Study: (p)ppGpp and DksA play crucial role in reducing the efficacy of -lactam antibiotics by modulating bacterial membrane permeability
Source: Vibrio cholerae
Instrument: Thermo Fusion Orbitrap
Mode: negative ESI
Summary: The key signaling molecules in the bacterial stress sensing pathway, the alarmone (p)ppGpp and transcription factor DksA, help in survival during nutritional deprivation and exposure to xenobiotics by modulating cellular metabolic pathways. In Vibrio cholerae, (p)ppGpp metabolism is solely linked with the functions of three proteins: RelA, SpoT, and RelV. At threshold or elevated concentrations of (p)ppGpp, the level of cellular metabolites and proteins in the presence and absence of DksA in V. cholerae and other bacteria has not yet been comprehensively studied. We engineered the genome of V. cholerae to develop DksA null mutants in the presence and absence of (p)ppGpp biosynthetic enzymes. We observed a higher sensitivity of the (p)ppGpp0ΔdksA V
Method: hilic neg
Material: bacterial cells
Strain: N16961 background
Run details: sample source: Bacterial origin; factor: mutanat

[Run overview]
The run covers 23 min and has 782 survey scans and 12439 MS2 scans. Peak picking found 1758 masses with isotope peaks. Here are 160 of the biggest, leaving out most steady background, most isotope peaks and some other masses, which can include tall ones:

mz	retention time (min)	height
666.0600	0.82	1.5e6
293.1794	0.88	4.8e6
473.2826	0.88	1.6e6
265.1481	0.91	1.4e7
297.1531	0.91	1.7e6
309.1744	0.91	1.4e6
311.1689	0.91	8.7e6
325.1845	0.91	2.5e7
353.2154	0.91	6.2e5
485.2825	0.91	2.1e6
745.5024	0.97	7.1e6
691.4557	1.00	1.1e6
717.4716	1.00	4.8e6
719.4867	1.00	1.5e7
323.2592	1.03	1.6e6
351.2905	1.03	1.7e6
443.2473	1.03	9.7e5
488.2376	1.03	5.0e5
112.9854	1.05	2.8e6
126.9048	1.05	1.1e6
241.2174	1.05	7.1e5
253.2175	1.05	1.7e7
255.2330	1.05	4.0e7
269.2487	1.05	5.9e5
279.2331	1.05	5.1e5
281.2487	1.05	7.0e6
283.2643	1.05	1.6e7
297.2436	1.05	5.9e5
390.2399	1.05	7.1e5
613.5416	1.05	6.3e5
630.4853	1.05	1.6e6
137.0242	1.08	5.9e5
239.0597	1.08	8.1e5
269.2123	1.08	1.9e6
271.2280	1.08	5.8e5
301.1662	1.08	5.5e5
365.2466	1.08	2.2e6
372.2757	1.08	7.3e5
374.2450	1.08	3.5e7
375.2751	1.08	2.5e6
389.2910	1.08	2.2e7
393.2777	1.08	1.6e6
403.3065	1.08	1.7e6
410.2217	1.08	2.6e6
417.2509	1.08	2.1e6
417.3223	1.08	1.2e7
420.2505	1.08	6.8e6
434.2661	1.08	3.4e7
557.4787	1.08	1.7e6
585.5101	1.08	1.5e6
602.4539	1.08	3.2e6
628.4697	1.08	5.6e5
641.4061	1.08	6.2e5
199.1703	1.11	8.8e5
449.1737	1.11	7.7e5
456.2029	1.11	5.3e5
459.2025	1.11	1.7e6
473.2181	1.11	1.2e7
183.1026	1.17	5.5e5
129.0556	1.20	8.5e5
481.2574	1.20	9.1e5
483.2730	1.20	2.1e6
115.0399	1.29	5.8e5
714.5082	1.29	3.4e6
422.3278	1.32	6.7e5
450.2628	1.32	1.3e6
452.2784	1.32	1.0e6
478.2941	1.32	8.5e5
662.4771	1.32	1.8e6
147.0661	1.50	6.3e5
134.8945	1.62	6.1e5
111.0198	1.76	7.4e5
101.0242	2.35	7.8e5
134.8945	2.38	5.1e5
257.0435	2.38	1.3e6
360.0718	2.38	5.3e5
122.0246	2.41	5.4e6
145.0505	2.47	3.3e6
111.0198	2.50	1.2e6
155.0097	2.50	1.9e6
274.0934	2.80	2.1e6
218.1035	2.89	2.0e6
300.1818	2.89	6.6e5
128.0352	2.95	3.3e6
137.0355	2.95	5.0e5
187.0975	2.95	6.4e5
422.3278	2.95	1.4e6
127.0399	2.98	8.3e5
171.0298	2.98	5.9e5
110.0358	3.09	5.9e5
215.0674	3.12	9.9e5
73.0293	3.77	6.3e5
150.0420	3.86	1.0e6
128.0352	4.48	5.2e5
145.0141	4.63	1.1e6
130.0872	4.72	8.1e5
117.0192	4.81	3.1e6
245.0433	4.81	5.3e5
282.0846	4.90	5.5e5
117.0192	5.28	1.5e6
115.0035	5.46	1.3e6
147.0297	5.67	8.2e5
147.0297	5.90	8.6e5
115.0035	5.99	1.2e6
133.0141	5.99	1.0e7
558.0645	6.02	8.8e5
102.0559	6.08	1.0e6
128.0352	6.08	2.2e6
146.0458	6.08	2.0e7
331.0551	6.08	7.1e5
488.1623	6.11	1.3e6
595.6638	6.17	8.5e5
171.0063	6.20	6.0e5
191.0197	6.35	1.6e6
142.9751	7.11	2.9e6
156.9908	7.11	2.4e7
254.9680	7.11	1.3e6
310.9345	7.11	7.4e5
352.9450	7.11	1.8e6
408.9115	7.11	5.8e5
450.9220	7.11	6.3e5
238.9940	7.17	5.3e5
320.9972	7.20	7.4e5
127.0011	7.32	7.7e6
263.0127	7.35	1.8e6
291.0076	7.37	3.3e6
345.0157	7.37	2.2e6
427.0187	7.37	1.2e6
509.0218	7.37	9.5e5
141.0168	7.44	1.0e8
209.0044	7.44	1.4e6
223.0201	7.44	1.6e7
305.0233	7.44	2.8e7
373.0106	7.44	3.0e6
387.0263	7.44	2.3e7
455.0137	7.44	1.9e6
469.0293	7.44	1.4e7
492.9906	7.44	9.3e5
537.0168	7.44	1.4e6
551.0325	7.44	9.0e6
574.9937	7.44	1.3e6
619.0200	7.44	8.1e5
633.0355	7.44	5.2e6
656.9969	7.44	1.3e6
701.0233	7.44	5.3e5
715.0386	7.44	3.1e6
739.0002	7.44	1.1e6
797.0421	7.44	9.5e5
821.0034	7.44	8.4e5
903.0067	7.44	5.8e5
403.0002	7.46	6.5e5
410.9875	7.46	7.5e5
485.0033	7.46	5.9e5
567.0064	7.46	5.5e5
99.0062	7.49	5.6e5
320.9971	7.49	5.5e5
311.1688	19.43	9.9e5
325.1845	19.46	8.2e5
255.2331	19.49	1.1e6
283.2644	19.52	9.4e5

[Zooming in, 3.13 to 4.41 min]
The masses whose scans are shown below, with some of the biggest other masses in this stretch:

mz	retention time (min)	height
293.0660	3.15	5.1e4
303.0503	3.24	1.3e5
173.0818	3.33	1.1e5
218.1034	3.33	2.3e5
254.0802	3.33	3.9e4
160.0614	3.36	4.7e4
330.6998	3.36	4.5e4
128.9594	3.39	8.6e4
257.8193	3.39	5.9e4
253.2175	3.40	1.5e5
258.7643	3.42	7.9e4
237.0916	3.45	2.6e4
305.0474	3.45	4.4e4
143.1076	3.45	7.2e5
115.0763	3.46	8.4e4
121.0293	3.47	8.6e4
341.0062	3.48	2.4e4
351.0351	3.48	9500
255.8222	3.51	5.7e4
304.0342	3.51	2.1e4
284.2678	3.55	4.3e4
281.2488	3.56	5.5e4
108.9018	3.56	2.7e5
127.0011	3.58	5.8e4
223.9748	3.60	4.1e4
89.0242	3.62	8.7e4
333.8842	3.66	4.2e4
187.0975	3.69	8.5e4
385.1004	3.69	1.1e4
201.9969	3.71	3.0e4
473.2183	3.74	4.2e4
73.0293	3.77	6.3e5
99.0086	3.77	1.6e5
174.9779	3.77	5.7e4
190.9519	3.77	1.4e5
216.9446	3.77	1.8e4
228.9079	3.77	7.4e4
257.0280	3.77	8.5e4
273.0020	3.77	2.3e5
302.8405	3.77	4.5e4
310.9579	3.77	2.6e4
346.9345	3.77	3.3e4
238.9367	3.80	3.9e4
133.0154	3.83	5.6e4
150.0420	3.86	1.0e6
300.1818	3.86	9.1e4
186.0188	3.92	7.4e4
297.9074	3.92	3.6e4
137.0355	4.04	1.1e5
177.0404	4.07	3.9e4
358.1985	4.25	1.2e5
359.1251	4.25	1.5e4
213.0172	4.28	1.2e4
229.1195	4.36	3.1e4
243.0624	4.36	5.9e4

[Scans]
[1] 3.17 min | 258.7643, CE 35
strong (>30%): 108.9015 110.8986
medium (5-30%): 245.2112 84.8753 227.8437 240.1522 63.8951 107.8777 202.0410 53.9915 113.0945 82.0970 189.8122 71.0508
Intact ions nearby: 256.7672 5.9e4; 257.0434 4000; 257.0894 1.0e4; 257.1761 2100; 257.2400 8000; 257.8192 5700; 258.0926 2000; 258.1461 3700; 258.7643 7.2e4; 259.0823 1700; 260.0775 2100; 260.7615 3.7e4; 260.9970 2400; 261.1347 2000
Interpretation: Reads as inorganic or metal-containing ion. Estimated probability 0.65.

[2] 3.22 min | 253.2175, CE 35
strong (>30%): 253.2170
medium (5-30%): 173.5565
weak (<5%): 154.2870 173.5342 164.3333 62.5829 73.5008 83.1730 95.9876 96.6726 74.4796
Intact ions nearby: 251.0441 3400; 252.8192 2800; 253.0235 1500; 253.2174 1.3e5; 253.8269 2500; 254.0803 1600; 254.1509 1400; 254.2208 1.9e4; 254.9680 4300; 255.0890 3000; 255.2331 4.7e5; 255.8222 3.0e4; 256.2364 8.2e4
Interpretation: Tentative composition C16H29O2-. This scan alone may not settle the call.

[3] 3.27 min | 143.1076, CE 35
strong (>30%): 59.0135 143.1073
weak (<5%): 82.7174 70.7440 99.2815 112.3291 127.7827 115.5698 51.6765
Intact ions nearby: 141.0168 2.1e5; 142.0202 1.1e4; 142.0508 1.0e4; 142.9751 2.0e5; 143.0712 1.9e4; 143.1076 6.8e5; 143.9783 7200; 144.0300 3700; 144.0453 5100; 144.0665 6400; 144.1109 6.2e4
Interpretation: Likely formula C8H16O2 ([M-H]-, ion C8H15O2-). This scan alone may not settle the call. Estimated probability 0.82.
Possible structures for C8H16O2 [M-H]- (probability): Hexyl acetate, CCCCCCOC(C)=O (0.22) | something else (0.78)
Assigned peaks: 59.0135 C2H3O2- loss of C6H12 | 143.1073 C8H15O2- precursor

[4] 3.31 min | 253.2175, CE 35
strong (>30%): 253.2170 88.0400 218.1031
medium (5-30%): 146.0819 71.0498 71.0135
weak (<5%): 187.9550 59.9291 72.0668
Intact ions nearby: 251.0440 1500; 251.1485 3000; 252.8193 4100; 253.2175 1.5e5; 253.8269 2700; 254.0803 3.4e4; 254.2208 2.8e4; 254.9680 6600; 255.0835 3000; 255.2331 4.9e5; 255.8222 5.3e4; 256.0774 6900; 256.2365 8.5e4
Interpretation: The ion is C16H29O2-.

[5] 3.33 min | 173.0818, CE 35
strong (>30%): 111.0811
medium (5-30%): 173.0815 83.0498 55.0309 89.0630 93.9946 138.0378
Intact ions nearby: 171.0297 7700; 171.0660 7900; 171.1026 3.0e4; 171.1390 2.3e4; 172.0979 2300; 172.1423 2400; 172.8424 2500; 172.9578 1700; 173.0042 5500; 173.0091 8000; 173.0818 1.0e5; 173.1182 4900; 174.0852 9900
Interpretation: Likely formula C8H14O4 ([M-H]-, ion C8H13O4-). Estimated probability 0.98.
Possible structures for C8H14O4 [M-H]- (probability): Suberic acid, O=C(O)CCCCCCC(=O)O (0.47) | Duplicate orsellinic acid, CC1CC(O)CC(O)C1C(=O)O (0.07) | something else (0.46)
Assigned peaks: 83.0498 C5H7O- loss of C3H6O3 | 111.0811 C7H11O- loss of CH2O3 | 173.0815 C8H13O4- precursor

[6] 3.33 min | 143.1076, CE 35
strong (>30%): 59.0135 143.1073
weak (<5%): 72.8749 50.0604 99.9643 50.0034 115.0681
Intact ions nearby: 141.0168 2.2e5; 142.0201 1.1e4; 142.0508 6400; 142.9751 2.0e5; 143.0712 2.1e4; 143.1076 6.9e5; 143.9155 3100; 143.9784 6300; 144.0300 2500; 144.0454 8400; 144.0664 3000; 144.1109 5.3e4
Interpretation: Likely formula C8H16O2 ([M-H]-, ion C8H15O2-). Estimated probability 0.95.
Possible structures for C8H16O2 [M-H]- (probability): Hexyl acetate, CCCCCCOC(C)=O (0.25) | something else (0.75)
Assigned peaks: 59.0135 C2H3O2- loss of C6H12 | 143.1073 C8H15O2- precursor

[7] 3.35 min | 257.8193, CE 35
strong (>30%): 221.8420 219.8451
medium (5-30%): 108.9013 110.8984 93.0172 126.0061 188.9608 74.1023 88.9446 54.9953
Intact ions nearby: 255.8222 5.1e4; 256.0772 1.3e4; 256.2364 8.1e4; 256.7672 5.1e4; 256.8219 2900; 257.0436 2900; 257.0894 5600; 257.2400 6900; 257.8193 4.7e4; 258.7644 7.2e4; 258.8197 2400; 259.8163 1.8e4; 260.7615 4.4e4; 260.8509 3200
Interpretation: Reads as inorganic or metal-containing ion. Estimated probability 0.80.

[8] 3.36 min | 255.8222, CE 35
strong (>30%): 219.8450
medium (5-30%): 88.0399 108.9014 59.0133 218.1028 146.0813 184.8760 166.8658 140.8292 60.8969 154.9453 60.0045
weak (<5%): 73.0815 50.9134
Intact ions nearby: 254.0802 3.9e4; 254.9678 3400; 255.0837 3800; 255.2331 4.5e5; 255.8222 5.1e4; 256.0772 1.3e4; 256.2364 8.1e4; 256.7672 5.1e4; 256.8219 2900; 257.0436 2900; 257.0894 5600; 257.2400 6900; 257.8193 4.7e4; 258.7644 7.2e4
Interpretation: Neutral losses: HCl to 219.8450. The spectrum may be mixed.

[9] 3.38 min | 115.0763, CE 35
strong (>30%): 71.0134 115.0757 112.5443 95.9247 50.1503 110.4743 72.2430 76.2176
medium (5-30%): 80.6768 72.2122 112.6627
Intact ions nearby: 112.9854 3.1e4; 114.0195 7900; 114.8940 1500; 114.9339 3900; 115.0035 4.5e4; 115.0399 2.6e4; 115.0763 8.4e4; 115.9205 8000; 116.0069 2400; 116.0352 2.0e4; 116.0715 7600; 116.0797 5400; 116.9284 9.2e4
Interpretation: The ion is C6H11O2-. This scan alone may not settle the call. Much of the strong signal is not assigned to this ion.

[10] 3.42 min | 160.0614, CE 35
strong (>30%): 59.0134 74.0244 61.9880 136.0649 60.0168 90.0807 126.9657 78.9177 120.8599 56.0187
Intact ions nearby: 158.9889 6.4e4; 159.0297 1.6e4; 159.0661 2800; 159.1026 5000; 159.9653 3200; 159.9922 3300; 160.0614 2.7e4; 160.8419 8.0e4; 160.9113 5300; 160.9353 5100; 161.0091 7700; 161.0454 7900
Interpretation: Tentative composition C6H10NO4-. Much of the strong signal is not assigned to this ion.

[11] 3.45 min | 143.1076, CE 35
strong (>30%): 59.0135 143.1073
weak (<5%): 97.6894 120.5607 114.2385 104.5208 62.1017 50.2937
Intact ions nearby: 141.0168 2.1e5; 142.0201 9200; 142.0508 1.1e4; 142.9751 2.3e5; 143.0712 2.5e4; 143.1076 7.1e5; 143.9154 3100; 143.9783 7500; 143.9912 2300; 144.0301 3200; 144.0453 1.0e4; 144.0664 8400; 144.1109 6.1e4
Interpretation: Likely formula C8H16O2 ([M-H]-, ion C8H15O2-). This scan alone may not settle the call. Estimated probability 0.76.
Possible structures for C8H16O2 [M-H]- (probability): Hexyl acetate, CCCCCCOC(C)=O (0.22) | something else (0.78)
Assigned peaks: 59.0135 C2H3O2- loss of C6H12 | 143.1073 C8H15O2- precursor

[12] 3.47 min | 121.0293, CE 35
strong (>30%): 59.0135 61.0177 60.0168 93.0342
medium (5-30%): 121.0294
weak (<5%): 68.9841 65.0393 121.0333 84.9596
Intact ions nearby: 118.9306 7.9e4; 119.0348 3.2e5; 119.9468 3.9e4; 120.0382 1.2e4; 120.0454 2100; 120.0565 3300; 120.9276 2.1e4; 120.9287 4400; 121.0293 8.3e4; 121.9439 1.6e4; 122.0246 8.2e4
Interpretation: Likely formula C7H6O2 ([M-H]-, ion C7H5O2-).

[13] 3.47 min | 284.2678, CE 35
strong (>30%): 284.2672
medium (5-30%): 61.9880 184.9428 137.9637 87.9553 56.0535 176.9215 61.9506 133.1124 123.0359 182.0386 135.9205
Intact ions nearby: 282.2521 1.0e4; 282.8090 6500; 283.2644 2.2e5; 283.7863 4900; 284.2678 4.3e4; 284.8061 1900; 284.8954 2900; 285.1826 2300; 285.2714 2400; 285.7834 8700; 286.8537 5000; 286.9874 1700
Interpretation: Tentative composition C18H35O2-. The selected precursor is its M+1 isotope peak.

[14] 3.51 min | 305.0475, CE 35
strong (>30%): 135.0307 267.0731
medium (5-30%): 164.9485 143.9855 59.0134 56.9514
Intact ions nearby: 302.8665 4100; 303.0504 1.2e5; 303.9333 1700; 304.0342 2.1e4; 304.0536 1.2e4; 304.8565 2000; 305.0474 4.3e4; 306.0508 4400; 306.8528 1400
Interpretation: Likely formula C10H13ClN4O5 ([M-H]-, ion C10H12ClN4O5-). The selected precursor is its M+2 isotope peak. Estimated probability 0.80.

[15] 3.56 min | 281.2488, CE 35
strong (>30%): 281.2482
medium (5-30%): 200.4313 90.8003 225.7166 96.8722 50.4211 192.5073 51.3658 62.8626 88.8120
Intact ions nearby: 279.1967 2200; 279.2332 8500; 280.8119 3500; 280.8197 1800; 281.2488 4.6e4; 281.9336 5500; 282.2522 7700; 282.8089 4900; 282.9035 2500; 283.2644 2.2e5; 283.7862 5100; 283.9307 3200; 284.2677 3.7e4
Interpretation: Tentative composition C18H33O2-. This scan alone may not settle the call.

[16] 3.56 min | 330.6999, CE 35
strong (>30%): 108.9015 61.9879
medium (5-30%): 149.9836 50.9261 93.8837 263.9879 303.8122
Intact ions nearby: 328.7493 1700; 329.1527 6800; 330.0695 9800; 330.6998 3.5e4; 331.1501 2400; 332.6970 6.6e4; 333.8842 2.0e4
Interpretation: Reads as inorganic or metal-containing ion. Estimated probability 0.65.

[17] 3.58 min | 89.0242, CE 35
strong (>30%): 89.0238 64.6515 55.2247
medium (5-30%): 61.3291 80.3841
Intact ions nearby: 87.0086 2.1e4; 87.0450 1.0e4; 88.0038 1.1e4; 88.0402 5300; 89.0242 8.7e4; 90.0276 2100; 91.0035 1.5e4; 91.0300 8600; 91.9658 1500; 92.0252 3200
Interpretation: Tentative composition C3H5O3-. May be an in-source fragment. Much of the strong signal is not assigned to this ion.

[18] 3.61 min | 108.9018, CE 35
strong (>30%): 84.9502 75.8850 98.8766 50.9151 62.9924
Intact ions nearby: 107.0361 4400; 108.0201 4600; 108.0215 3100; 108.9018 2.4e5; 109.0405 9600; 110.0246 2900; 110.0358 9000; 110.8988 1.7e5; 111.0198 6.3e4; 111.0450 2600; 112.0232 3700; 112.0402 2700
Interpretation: Reads as inorganic or metal-containing ion. Estimated probability 0.65.

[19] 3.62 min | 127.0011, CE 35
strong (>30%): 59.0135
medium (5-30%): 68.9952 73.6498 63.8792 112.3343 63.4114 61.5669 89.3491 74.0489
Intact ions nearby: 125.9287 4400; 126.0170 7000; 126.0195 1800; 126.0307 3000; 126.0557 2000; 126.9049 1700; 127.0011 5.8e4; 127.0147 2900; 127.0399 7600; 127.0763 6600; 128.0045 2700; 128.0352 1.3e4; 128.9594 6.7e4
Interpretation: Tentative composition C3H2F3O2-. This scan alone may not settle the call. Much of the strong signal is not assigned to this ion.

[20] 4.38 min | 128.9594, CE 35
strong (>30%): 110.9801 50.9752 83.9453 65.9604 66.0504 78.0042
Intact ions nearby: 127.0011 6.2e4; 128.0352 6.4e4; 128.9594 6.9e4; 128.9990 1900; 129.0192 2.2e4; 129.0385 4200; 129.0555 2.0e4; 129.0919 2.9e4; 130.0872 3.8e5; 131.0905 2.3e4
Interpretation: Reads as inorganic or metal-containing ion. Estimated probability 0.65. The spectrum may be mixed.

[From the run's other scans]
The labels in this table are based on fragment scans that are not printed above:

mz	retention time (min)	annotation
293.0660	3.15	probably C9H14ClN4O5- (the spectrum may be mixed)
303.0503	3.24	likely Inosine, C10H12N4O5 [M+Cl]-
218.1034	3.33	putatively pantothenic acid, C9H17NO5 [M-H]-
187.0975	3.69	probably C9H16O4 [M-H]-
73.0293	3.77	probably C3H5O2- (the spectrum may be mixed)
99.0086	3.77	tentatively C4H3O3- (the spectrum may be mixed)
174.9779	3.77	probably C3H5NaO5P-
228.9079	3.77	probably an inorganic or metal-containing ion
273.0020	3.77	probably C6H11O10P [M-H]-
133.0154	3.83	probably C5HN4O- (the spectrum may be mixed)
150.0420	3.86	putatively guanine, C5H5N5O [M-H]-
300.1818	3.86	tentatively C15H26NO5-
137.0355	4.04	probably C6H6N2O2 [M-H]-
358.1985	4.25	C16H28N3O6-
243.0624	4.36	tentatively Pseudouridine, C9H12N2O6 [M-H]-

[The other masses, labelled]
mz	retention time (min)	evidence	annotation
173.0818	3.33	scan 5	probably C8H14O4 [M-H]-
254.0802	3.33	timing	probably [M+Cl]- of the molecule that gives 218.1034 (putatively pantothenic acid)
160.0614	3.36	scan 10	tentatively C6H10NO4- (the spectrum may be mixed)
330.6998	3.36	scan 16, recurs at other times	probably an inorganic or metal-containing ion (perhaps background, or a peak's tail)
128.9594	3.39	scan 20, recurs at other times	probably an inorganic or metal-containing ion (perhaps background, or a peak's tail)
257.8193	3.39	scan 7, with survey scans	probably an isotope peak of 255.8222
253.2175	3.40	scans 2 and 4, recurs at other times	tentatively C16H29O2- (perhaps background, or a peak's tail)
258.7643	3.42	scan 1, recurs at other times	probably an inorganic or metal-containing ion (perhaps background, or a peak's tail)
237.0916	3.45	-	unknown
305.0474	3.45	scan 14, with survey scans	probably an isotope peak of 303.0503
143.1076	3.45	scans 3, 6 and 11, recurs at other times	probably C8H16O2 [M-H]- (perhaps background, or a peak's tail)
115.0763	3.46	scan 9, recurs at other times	probably C6H11O2- (the spectrum may be mixed) (perhaps background, or a peak's tail)
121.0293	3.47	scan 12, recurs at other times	probably C7H6O2 [M-H]- (perhaps background, or a peak's tail)
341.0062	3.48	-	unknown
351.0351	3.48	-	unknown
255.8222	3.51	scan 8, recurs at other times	unknown (perhaps background, or a peak's tail)
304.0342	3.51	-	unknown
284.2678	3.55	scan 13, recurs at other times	perhaps an isotope peak of C18H35O2- (perhaps background, or a peak's tail)
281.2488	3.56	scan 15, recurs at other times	tentatively C18H33O2- (perhaps background, or a peak's tail)
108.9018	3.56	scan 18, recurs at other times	probably an inorganic or metal-containing ion (perhaps background, or a peak's tail)
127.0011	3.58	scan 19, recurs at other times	tentatively C3H2F3O2- (the spectrum may be mixed) (perhaps background, or a peak's tail)
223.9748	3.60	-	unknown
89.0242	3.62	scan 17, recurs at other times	tentatively C3H5O3- (the spectrum may be mixed) (perhaps background, or a peak's tail)
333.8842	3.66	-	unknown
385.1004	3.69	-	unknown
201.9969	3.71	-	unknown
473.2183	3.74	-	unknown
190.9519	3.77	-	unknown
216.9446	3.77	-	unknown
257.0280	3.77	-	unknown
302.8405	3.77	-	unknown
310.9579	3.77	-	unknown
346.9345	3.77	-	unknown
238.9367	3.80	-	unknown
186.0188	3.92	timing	probably [M+Cl]- of the molecule that gives 150.0420 (putatively guanine)
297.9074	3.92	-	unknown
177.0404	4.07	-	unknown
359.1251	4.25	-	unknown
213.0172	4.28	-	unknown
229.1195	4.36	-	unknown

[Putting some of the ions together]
- At 3.33 min, 2 masses probably come from one molecule, putatively pantothenic acid (C9H17NO5): 218.1034 [M-H]- and 254.0802 [M+Cl]-.
- At 3.86 min, 2 masses probably come from one molecule, putatively guanine (C5H5N5O): 150.0420 [M-H]- and 186.0188 [M+Cl]-.